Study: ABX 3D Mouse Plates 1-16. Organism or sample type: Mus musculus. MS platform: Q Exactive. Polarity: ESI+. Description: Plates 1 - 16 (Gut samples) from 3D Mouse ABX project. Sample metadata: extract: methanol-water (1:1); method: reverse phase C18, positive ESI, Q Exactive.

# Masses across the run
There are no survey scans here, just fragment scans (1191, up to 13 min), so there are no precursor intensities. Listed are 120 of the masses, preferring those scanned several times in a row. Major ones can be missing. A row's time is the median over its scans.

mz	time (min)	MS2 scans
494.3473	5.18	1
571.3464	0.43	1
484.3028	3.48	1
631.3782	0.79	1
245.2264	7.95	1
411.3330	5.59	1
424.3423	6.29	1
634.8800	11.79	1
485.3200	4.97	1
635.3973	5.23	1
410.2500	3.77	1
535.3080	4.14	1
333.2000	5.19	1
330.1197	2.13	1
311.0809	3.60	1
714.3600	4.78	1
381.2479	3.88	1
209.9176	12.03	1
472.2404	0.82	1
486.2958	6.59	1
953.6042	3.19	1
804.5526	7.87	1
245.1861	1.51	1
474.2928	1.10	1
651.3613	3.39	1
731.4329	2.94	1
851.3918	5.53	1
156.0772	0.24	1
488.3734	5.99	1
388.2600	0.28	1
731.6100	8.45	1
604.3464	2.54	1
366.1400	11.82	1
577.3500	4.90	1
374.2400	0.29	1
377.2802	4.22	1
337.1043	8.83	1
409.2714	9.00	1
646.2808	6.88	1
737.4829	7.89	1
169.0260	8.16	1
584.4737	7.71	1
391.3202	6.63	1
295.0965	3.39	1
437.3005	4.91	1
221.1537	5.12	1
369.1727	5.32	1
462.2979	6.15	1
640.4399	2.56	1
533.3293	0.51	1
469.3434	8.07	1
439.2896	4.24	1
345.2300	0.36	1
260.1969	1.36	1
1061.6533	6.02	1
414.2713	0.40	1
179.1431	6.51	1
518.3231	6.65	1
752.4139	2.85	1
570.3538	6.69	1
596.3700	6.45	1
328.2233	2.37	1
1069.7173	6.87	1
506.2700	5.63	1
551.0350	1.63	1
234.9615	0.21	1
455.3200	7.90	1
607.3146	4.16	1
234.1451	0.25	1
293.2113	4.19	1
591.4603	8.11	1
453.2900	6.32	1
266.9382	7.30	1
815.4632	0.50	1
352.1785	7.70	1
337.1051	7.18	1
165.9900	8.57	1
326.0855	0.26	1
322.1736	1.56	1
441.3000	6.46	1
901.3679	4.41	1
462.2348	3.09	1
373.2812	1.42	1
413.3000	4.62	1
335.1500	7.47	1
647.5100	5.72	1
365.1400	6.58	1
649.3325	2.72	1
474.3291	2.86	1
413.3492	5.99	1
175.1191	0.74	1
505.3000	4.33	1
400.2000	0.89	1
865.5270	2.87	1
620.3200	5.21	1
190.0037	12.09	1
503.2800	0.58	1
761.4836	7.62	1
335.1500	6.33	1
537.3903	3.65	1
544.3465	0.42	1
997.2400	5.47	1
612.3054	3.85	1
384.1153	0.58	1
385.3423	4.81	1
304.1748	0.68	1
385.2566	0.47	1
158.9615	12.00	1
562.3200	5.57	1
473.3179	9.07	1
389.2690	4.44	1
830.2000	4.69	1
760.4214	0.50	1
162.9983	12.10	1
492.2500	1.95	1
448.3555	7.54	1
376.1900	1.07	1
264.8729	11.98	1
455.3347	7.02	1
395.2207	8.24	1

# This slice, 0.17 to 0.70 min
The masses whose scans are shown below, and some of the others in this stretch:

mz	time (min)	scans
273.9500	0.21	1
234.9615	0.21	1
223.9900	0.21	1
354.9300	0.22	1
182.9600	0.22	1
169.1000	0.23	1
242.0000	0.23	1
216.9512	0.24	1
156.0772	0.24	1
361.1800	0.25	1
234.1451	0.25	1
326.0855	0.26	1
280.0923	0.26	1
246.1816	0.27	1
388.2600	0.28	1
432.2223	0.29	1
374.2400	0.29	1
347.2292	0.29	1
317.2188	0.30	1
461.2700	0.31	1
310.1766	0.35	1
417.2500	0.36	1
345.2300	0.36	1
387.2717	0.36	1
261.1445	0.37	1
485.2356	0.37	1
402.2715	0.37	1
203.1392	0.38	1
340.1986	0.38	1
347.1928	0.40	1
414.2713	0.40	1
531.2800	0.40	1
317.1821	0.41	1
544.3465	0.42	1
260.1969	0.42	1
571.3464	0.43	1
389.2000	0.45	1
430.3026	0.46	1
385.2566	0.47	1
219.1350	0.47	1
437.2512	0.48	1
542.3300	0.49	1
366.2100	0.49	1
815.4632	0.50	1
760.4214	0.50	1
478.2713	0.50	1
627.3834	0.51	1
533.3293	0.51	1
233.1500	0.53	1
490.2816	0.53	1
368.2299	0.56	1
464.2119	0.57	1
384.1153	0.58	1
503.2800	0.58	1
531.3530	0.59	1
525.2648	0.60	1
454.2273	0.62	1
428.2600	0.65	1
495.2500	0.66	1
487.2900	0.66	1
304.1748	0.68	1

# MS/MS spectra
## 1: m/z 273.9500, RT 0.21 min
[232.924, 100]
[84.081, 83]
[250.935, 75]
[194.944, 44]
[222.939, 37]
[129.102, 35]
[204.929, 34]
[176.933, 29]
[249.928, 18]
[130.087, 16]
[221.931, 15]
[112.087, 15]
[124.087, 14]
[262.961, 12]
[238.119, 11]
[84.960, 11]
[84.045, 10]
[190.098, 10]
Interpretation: Likely inorganic or metal-containing ion. A better scan would help confirm this.

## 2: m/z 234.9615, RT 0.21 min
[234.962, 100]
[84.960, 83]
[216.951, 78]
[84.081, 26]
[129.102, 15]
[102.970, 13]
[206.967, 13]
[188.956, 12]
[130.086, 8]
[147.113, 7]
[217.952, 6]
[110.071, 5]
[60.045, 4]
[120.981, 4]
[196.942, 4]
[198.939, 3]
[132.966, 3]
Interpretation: Likely inorganic or metal-containing ion. A better scan would help confirm this.

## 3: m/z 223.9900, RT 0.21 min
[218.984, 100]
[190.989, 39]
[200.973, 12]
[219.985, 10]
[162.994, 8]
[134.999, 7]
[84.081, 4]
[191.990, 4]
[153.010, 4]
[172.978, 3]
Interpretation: Likely metal adduct ion.

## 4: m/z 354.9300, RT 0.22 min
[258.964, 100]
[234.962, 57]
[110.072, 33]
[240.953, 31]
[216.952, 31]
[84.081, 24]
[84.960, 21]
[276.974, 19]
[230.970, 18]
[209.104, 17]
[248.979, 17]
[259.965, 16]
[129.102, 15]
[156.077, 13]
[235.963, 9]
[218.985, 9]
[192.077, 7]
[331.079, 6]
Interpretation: Likely metal adduct ion.

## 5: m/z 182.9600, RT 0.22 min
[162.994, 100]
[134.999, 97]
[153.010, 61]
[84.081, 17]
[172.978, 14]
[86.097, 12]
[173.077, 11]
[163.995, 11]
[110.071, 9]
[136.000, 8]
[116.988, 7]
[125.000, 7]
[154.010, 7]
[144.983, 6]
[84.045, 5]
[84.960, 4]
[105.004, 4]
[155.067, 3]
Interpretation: Not annotated.

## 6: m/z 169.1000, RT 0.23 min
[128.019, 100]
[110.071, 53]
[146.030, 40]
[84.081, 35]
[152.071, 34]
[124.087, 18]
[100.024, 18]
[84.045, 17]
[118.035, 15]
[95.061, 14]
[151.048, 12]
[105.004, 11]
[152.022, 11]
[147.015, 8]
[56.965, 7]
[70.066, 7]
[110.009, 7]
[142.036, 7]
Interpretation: No annotation.

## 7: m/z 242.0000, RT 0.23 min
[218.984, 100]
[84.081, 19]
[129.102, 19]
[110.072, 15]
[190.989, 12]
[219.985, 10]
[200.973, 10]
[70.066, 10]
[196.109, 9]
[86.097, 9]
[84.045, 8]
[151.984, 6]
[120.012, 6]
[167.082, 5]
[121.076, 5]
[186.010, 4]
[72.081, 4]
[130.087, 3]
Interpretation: Likely inorganic or metal-containing ion. A better scan would help confirm this.

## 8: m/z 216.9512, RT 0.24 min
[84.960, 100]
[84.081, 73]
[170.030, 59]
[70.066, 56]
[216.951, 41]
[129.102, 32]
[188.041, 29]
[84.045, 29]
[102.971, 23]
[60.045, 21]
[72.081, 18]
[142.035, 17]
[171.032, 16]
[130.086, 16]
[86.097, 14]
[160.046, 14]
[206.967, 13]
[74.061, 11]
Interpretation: Likely inorganic or metal-containing ion. A better scan would help confirm this.

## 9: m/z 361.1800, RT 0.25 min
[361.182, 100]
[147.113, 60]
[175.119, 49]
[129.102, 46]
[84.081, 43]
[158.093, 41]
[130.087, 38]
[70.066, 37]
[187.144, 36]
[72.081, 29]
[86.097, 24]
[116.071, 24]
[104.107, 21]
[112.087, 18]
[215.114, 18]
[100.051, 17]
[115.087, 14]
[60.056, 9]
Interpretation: By mass alone: 147.113 C6H15N2O2+, 130.087 C6H12NO2+, 129.102 C6H13N2O+, 116.071 C5H10NO2+, 115.087 C5H11N2O+, 112.087 C5H10N3+, 104.107 C5H14NO+, 86.097 C5H12N+, 84.081 C5H10N+, 72.081 C4H10N+, 70.066 C4H8N+.

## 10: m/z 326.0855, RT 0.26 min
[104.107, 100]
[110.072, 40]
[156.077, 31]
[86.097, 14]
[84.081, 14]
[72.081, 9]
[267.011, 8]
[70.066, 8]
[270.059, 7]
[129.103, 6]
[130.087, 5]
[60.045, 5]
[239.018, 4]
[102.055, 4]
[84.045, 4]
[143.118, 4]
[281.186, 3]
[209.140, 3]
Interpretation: By mass alone: 130.087 C6H12NO2+, 104.107 C5H14NO+, 86.097 C5H12N+, 84.081 C5H10N+, 72.081 C4H10N+, 70.066 C4H8N+.

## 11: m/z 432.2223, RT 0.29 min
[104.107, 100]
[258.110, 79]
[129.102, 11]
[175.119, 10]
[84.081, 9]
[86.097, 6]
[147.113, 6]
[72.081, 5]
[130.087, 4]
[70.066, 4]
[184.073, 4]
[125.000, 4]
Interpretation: By mass alone: 147.113 C6H15N2O2+, 104.107 C5H14NO+, 86.097 C5H12N+, 84.081 C5H10N+, 72.081 C4H10N+.

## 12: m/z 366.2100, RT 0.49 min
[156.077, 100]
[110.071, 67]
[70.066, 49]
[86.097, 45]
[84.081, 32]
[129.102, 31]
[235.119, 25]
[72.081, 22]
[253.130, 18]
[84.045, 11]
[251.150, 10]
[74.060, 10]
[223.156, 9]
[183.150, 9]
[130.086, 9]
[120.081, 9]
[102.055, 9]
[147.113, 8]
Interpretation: By mass alone: 147.113 C6H15N2O2+, 130.086 C6H12NO2+, 120.081 C8H10N+, 102.055 C4H8NO2+, 86.097 C5H12N+, 84.081 C5H10N+, 84.045 C4H6NO+, 74.060 C3H8NO+, 72.081 C4H10N+, 70.066 C4H8N+.

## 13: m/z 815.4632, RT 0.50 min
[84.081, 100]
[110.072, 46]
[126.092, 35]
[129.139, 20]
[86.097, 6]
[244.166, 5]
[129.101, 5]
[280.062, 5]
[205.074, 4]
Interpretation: By mass alone: 129.139 C7H17N2+, 126.092 C7H12NO+, 86.097 C5H12N+, 84.081 C5H10N+.

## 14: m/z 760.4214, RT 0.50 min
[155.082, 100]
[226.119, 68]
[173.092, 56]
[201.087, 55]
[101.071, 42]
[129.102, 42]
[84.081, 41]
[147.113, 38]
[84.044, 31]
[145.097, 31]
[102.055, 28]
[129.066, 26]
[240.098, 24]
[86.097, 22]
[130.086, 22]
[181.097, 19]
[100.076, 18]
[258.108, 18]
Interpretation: Likely formula C32H57N9O12 ([M+H]+, ion C32H58N9O12+). Likely class: Carboxylic acids and derivatives.
Peak formulas, by exact mass: 84.044: C4H6NO+; 84.081: C5H10N+; 86.097: C5H12N+; 100.076: C5H10NO+; 101.071: C4H9N2O+; 102.055: C4H8NO2+; 129.066: C5H9N2O2+; 129.102: C6H13N2O+; 130.086: C6H12NO2+; 145.097: C6H13N2O2+; 147.113: C6H15N2O2+; 155.082: C7H11N2O2+; 173.092: C7H13N2O3+; 181.097: C9H13N2O2+; 201.087: C8H13N2O4+; 226.119: C10H16N3O3+

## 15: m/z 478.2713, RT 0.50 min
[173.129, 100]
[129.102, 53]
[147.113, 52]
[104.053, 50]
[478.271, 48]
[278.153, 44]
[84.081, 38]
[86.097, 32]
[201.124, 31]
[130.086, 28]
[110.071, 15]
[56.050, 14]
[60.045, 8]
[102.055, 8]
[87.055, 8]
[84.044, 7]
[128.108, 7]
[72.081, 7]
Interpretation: Likely formula C20H39N5O6S ([M+H]+, ion C20H40N5O6S+). Likely class: Polypeptides.
Peak formulas, by exact mass: 56.050: C3H6N+; 60.045: C2H6NO+; 72.081: C4H10N+; 84.044: C4H6NO+; 84.081: C5H10N+; 86.097: C5H12N+; 87.055: C3H7N2O+; 102.055: C4H8NO2+; 104.053: C4H10NS+; 110.071: C5H8N3+; 128.108: C7H14NO+; 129.102: C6H13N2O+; 130.086: C6H12NO2+; 147.113: C6H15N2O2+; 173.129: C8H17N2O2+; 201.124: C9H17N2O3+; 278.153: C11H24N3O3S+; 478.271: precursor
Chance of each structure for C20H39N5O6S [M+H]+: CCC(C)C(NC(=O)C(N)CO)C(=O)NC(CCSC)C(=O)NC(CCCCN)C(=O)O (in silico): 6%; CSCCC(NC(=O)C(CC(C)C)NC(=O)C(N)CO)C(=O)NC(CCCCN)C(=O)O (in silico): 4%; other: 90%

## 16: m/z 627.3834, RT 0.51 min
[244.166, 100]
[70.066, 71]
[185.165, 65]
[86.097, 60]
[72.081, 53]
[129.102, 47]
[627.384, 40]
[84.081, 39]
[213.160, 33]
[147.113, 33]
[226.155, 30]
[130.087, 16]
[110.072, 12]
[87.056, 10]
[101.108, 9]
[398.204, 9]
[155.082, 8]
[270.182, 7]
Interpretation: Likely formula C28H50N8O8 ([M+H]+, ion C28H51N8O8+).
Peak formulas, by exact mass: 70.066: C4H8N+; 72.081: C4H10N+; 84.081: C5H10N+; 86.097: C5H12N+; 87.056: C3H7N2O+; 101.108: C5H13N2+; 110.072: C5H8N3+; 129.102: C6H13N2O+; 130.087: C6H12NO2+; 147.113: C6H15N2O2+; 155.082: C7H11N2O2+; 185.165: C10H21N2O+; 213.160: C11H21N2O2+; 226.155: C11H20N3O2+; 244.166: C11H22N3O3+; 270.182: C13H24N3O3+; 398.204: C17H28N5O6+; 627.384: precursor

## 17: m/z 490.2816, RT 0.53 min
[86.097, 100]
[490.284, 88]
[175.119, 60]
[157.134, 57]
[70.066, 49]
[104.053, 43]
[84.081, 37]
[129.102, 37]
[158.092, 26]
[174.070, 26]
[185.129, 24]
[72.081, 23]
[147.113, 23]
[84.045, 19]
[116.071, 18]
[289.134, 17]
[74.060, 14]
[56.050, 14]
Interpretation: Tentative composition C20H40N7O5S+.
Peak formulas, by exact mass: 56.050: C3H6N+; 70.066: C4H8N+; 72.081: C4H10N+; 74.060: C3H8NO+; 84.045: C4H6NO+; 84.081: C5H10N+; 86.097: C5H12N+; 104.053: C4H10NS+; 116.071: C5H10NO2+; 129.102: C6H13N2O+; 147.113: C6H15N2O2+; 157.134: C8H17N2O+; 158.092: C6H12N3O2+; 174.070: C6H12N3OS+; 175.119: C6H15N4O2+; 185.129: C9H17N2O2+; 289.134: C11H21N4O3S+; 490.284: precursor

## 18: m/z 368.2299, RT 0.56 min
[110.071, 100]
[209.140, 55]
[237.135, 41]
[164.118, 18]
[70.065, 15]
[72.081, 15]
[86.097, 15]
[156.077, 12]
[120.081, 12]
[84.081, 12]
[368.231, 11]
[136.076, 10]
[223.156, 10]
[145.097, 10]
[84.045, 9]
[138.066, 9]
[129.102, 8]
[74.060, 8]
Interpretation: Likely formula C17H29N5O4 ([M+H]+, ion C17H30N5O4+).
Peak formulas, by exact mass: 70.065: C4H8N+; 72.081: C4H10N+; 74.060: C3H8NO+; 84.045: C4H6NO+; 84.081: C5H10N+; 86.097: C5H12N+; 110.071: C5H8N3+; 120.081: C8H10N+; 129.102: C6H13N2O+; 136.076: C8H10NO+; 138.066: C6H8N3O+; 145.097: C6H13N2O2+; 156.077: C6H10N3O2+; 164.118: C9H14N3+; 209.140: C10H17N4O+; 223.156: C11H19N4O+; 237.135: C11H17N4O2+; 368.231: precursor
Chance of each structure for C17H29N5O4 [M+H]+: CCC(C)C(NC(=O)C(NC(=O)C(N)Cc1cnc[nH]1)C(C)C)C(=O)O: 17%; CC(C)CC(NC(=O)C(NC(=O)C(N)Cc1cnc[nH]1)C(C)C)C(=O)O: 6%; other: 77%

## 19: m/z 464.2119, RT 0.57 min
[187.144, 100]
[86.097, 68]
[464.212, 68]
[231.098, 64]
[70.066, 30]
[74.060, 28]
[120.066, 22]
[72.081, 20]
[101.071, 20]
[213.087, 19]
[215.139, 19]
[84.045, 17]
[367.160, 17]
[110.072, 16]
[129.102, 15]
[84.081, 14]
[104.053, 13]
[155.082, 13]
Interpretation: Likely formula C19H31N5O7 ([M+Na]+, ion C19H31N5NaO7+). A better scan would help confirm this.
Peak formulas, by exact mass: 70.066: C4H8N+; 72.081: C4H10N+; 74.060: C3H8NO+; 84.045: C4H6NO+; 84.081: C5H10N+; 86.097: C5H12N+; 101.071: C4H9N2O+; 110.072: C5H8N3+; 120.066: C4H10NO3+; 129.102: C6H13N2O+; 155.082: C7H11N2O2+; 187.144: C9H19N2O2+; 213.087: C9H13N2O4+; 215.139: C10H19N2O3+; 231.098: C9H15N2O5+; 464.212: precursor

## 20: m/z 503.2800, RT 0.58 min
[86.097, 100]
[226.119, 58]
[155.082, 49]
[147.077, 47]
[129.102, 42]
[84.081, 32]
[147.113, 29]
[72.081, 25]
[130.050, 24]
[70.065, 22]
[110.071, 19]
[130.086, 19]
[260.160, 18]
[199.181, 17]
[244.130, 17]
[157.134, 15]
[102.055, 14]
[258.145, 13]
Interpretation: Tentative composition C21H39N6O8+. Another ion of the same compound would help confirm this.
Peak formulas, by exact mass: 70.065: C4H8N+; 72.081: C4H10N+; 84.081: C5H10N+; 86.097: C5H12N+; 102.055: C4H8NO2+; 110.071: C5H8N3+; 129.102: C6H13N2O+; 130.050: C5H8NO3+; 130.086: C6H12NO2+; 147.077: C5H11N2O3+; 147.113: C6H15N2O2+; 155.082: C7H11N2O2+; 157.134: C8H17N2O+; 199.181: C11H23N2O+; 226.119: C10H16N3O3+; 244.130: C10H18N3O4+; 258.145: C11H20N3O4+; 260.160: C11H22N3O4+

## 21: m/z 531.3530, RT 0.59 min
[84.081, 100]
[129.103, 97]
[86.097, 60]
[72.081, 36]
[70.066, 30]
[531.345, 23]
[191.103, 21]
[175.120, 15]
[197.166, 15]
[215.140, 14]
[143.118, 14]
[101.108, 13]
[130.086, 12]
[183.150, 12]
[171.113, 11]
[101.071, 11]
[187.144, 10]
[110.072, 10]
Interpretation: Likely formula C24H46N6O7 ([M+H]+, ion C24H47N6O7+). Likely class: Carboxylic acids and derivatives.
Peak formulas, by exact mass: 70.066: C4H8N+; 72.081: C4H10N+; 84.081: C5H10N+; 86.097: C5H12N+; 101.071: C4H9N2O+; 101.108: C5H13N2+; 110.072: C5H8N3+; 129.103: C6H13N2O+; 130.086: C6H12NO2+; 143.118: C7H15N2O+; 171.113: C8H15N2O2+; 175.120: C6H15N4O2+; 183.150: C10H19N2O+; 187.144: C9H19N2O2+; 191.103: C7H15N2O4+; 197.166: C11H21N2O+; 215.140: C10H19N2O3+; 531.345: precursor

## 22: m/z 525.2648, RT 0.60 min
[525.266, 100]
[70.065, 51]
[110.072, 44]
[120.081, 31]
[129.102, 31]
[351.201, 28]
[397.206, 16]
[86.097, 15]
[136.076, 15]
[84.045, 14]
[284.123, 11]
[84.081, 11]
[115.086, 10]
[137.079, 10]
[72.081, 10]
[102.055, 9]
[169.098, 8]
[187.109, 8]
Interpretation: Tentative composition C21H38N6NaO8+.
Peak formulas, by exact mass: 70.065: C4H8N+; 72.081: C4H10N+; 84.045: C4H6NO+; 84.081: C5H10N+; 86.097: C5H12N+; 102.055: C4H8NO2+; 110.072: C5H8N3+; 115.086: C5H11N2O+; 120.081: C8H10N+; 129.102: C6H13N2O+; 136.076: C8H10NO+; 137.079: C4H10N4Na+; 169.098: C8H13N2O2+; 187.109: C11H16NaO+; 284.123: C10H19N3NaO5+; 525.266: precursor

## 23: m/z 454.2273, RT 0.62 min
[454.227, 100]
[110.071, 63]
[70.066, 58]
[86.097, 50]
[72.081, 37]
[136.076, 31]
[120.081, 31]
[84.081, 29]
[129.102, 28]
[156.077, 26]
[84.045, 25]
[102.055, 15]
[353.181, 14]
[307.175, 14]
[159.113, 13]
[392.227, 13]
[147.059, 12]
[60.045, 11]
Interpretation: Tentative composition C18H33N5NaO7+.
Peak formulas, by exact mass: 60.045: C2H6NO+; 70.066: C4H8N+; 72.081: C4H10N+; 84.045: C4H6NO+; 84.081: C5H10N+; 86.097: C5H12N+; 102.055: C4H8NO2+; 110.071: C5H8N3+; 120.081: C8H10N+; 129.102: C6H13N2O+; 136.076: C8H10NO+; 156.077: C6H10N3O2+; 159.113: C7H15N2O2+; 392.227: C17H31N5NaO4+; 454.227: precursor
Chance of each structure for C18H33N5O7 [M+Na]+: CC(C)CC(NC(=O)C(N)CCC(N)=O)C(=O)NC(C)C(=O)NC(C(=O)O)C(C)O (in silico): 9%; CCC(C)C(NC(=O)C(N)CCC(N)=O)C(=O)NC(C)C(=O)NC(C(=O)O)C(C)O (in silico): 4%; other: 87%

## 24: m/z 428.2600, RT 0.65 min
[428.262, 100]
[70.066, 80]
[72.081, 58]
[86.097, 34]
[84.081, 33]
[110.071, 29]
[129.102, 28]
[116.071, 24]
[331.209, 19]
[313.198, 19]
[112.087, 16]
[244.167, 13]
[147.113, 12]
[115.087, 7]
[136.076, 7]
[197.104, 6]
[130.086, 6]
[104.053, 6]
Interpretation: Likely formula C18H33N7O5 ([M+H]+, ion C18H34N7O5+).
Peak formulas, by exact mass: 70.066: C4H8N+; 72.081: C4H10N+; 84.081: C5H10N+; 86.097: C5H12N+; 110.071: C5H8N3+; 112.087: C5H10N3+; 115.087: C5H11N2O+; 116.071: C5H10NO2+; 129.102: C6H13N2O+; 130.086: C6H12NO2+; 136.076: C8H10NO+; 147.113: C6H15N2O2+; 197.104: C8H13N4O2+; 244.167: C11H22N3O3+; 313.198: C13H25N6O3+; 331.209: C13H27N6O4+; 428.262: precursor
Chance of each structure for C18H33N7O5 [M+H]+: CC(C)C(N)C(=O)NCC(=O)NC(CCCNC(=N)N)C(=O)N1CCCC1C(=O)O (in silico): 10%; other: 90%

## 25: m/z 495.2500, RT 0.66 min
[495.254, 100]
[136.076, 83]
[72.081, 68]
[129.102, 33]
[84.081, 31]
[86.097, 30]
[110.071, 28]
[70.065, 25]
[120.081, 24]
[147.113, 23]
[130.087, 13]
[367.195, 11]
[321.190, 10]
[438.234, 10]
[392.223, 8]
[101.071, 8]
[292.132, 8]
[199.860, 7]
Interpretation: By mass alone: 147.113 C6H15N2O2+, 136.076 C8H10NO+, 130.087 C6H12NO2+, 120.081 C8H10N+, 101.071 C4H9N2O+, 86.097 C5H12N+, 84.081 C5H10N+, 72.081 C4H10N+, 70.065 C4H8N+.

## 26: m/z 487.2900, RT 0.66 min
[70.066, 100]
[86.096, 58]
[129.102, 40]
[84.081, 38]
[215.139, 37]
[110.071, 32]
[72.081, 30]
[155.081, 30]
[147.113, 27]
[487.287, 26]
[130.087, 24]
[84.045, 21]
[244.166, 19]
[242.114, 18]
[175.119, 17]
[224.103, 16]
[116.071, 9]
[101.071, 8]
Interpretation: Likely formula C21H38N6O7 ([M+H]+, ion C21H39N6O7+).
Peak formulas, by exact mass: 70.066: C4H8N+; 72.081: C4H10N+; 84.045: C4H6NO+; 84.081: C5H10N+; 86.096: C5H12N+; 101.071: C4H9N2O+; 110.071: C5H8N3+; 116.071: C5H10NO2+; 129.102: C6H13N2O+; 130.087: C6H12NO2+; 147.113: C6H15N2O2+; 155.081: C7H11N2O2+; 175.119: C6H15N4O2+; 215.139: C10H19N2O3+; 224.103: C10H14N3O3+; 242.114: C10H16N3O4+; 244.166: C11H22N3O3+; 487.287: precursor
Chance of each structure for C21H38N6O7 [M+H]+: CC(C)C(NC(=O)C(CO)NC(=O)C1CCCN1C(=O)CN)C(=O)NC(CCCCN)C(=O)O (in silico): 7%; CC(C)C(NC(=O)C(CO)NC(=O)CNC(=O)C1CCCN1)C(=O)NC(CCCCN)C(=O)O (in silico): 3%; other: 90%

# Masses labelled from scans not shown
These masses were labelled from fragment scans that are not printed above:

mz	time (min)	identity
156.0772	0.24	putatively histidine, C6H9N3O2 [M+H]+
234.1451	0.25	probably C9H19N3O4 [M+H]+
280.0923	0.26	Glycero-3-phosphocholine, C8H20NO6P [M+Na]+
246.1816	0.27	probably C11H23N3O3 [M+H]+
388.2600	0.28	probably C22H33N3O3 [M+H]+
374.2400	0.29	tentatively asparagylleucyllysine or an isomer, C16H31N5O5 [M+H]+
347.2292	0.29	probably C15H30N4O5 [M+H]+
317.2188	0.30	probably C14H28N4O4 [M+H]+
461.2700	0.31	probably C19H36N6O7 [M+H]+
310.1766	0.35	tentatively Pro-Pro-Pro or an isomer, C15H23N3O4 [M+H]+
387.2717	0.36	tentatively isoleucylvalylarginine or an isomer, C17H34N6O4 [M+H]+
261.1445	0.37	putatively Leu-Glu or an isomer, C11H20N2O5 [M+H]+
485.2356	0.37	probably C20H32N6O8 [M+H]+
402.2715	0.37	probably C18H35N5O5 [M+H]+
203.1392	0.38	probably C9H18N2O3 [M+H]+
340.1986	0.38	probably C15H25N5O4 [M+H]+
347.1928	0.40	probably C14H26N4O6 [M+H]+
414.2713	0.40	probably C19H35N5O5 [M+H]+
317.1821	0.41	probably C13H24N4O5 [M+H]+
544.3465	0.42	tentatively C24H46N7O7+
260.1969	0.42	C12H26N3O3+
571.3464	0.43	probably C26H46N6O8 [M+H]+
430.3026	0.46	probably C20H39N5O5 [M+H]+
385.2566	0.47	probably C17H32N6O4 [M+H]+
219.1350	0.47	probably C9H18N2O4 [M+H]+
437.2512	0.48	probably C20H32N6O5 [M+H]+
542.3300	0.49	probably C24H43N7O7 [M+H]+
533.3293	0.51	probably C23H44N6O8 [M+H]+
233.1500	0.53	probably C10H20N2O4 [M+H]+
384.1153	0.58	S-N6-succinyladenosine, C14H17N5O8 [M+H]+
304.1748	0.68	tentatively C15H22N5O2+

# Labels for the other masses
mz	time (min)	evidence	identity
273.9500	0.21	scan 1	probably an inorganic or metal-containing ion
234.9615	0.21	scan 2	probably an inorganic or metal-containing ion
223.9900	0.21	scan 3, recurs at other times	probably a metal adduct ion (perhaps background, or a peak's tail)
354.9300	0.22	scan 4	probably a metal adduct ion
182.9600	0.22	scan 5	unknown
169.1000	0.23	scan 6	unknown
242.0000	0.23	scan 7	probably an inorganic or metal-containing ion
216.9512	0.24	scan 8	probably an inorganic or metal-containing ion
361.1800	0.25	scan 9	unknown
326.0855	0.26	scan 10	unknown
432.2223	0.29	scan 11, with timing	probably [M+2Na-H]+ of the molecule that gives 388.2600 (C22H33N3O3)
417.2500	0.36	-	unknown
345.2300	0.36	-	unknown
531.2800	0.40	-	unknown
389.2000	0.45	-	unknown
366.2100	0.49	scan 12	unknown
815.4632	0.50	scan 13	unknown
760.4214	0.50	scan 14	probably C32H57N9O12 [M+H]+
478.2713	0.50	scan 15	probably C20H39N5O6S [M+H]+
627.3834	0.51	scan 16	probably C28H50N8O8 [M+H]+
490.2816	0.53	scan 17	tentatively C20H40N7O5S+
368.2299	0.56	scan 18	probably C17H29N5O4 [M+H]+
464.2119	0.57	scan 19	probably C19H31N5O7 [M+Na]+
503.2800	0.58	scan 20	tentatively C21H39N6O8+
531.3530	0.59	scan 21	probably C24H46N6O7 [M+H]+
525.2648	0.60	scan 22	tentatively C21H38N6NaO8+
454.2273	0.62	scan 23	tentatively C18H33N5NaO7+
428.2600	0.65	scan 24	probably C18H33N7O5 [M+H]+
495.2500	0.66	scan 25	unknown
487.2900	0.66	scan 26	probably C21H38N6O7 [M+H]+

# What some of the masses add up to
- At 0.28 min, 2 masses probably come from one molecule, C22H33N3O3: 388.2600 [M+H]+ and 432.2223 [M+2Na-H]+.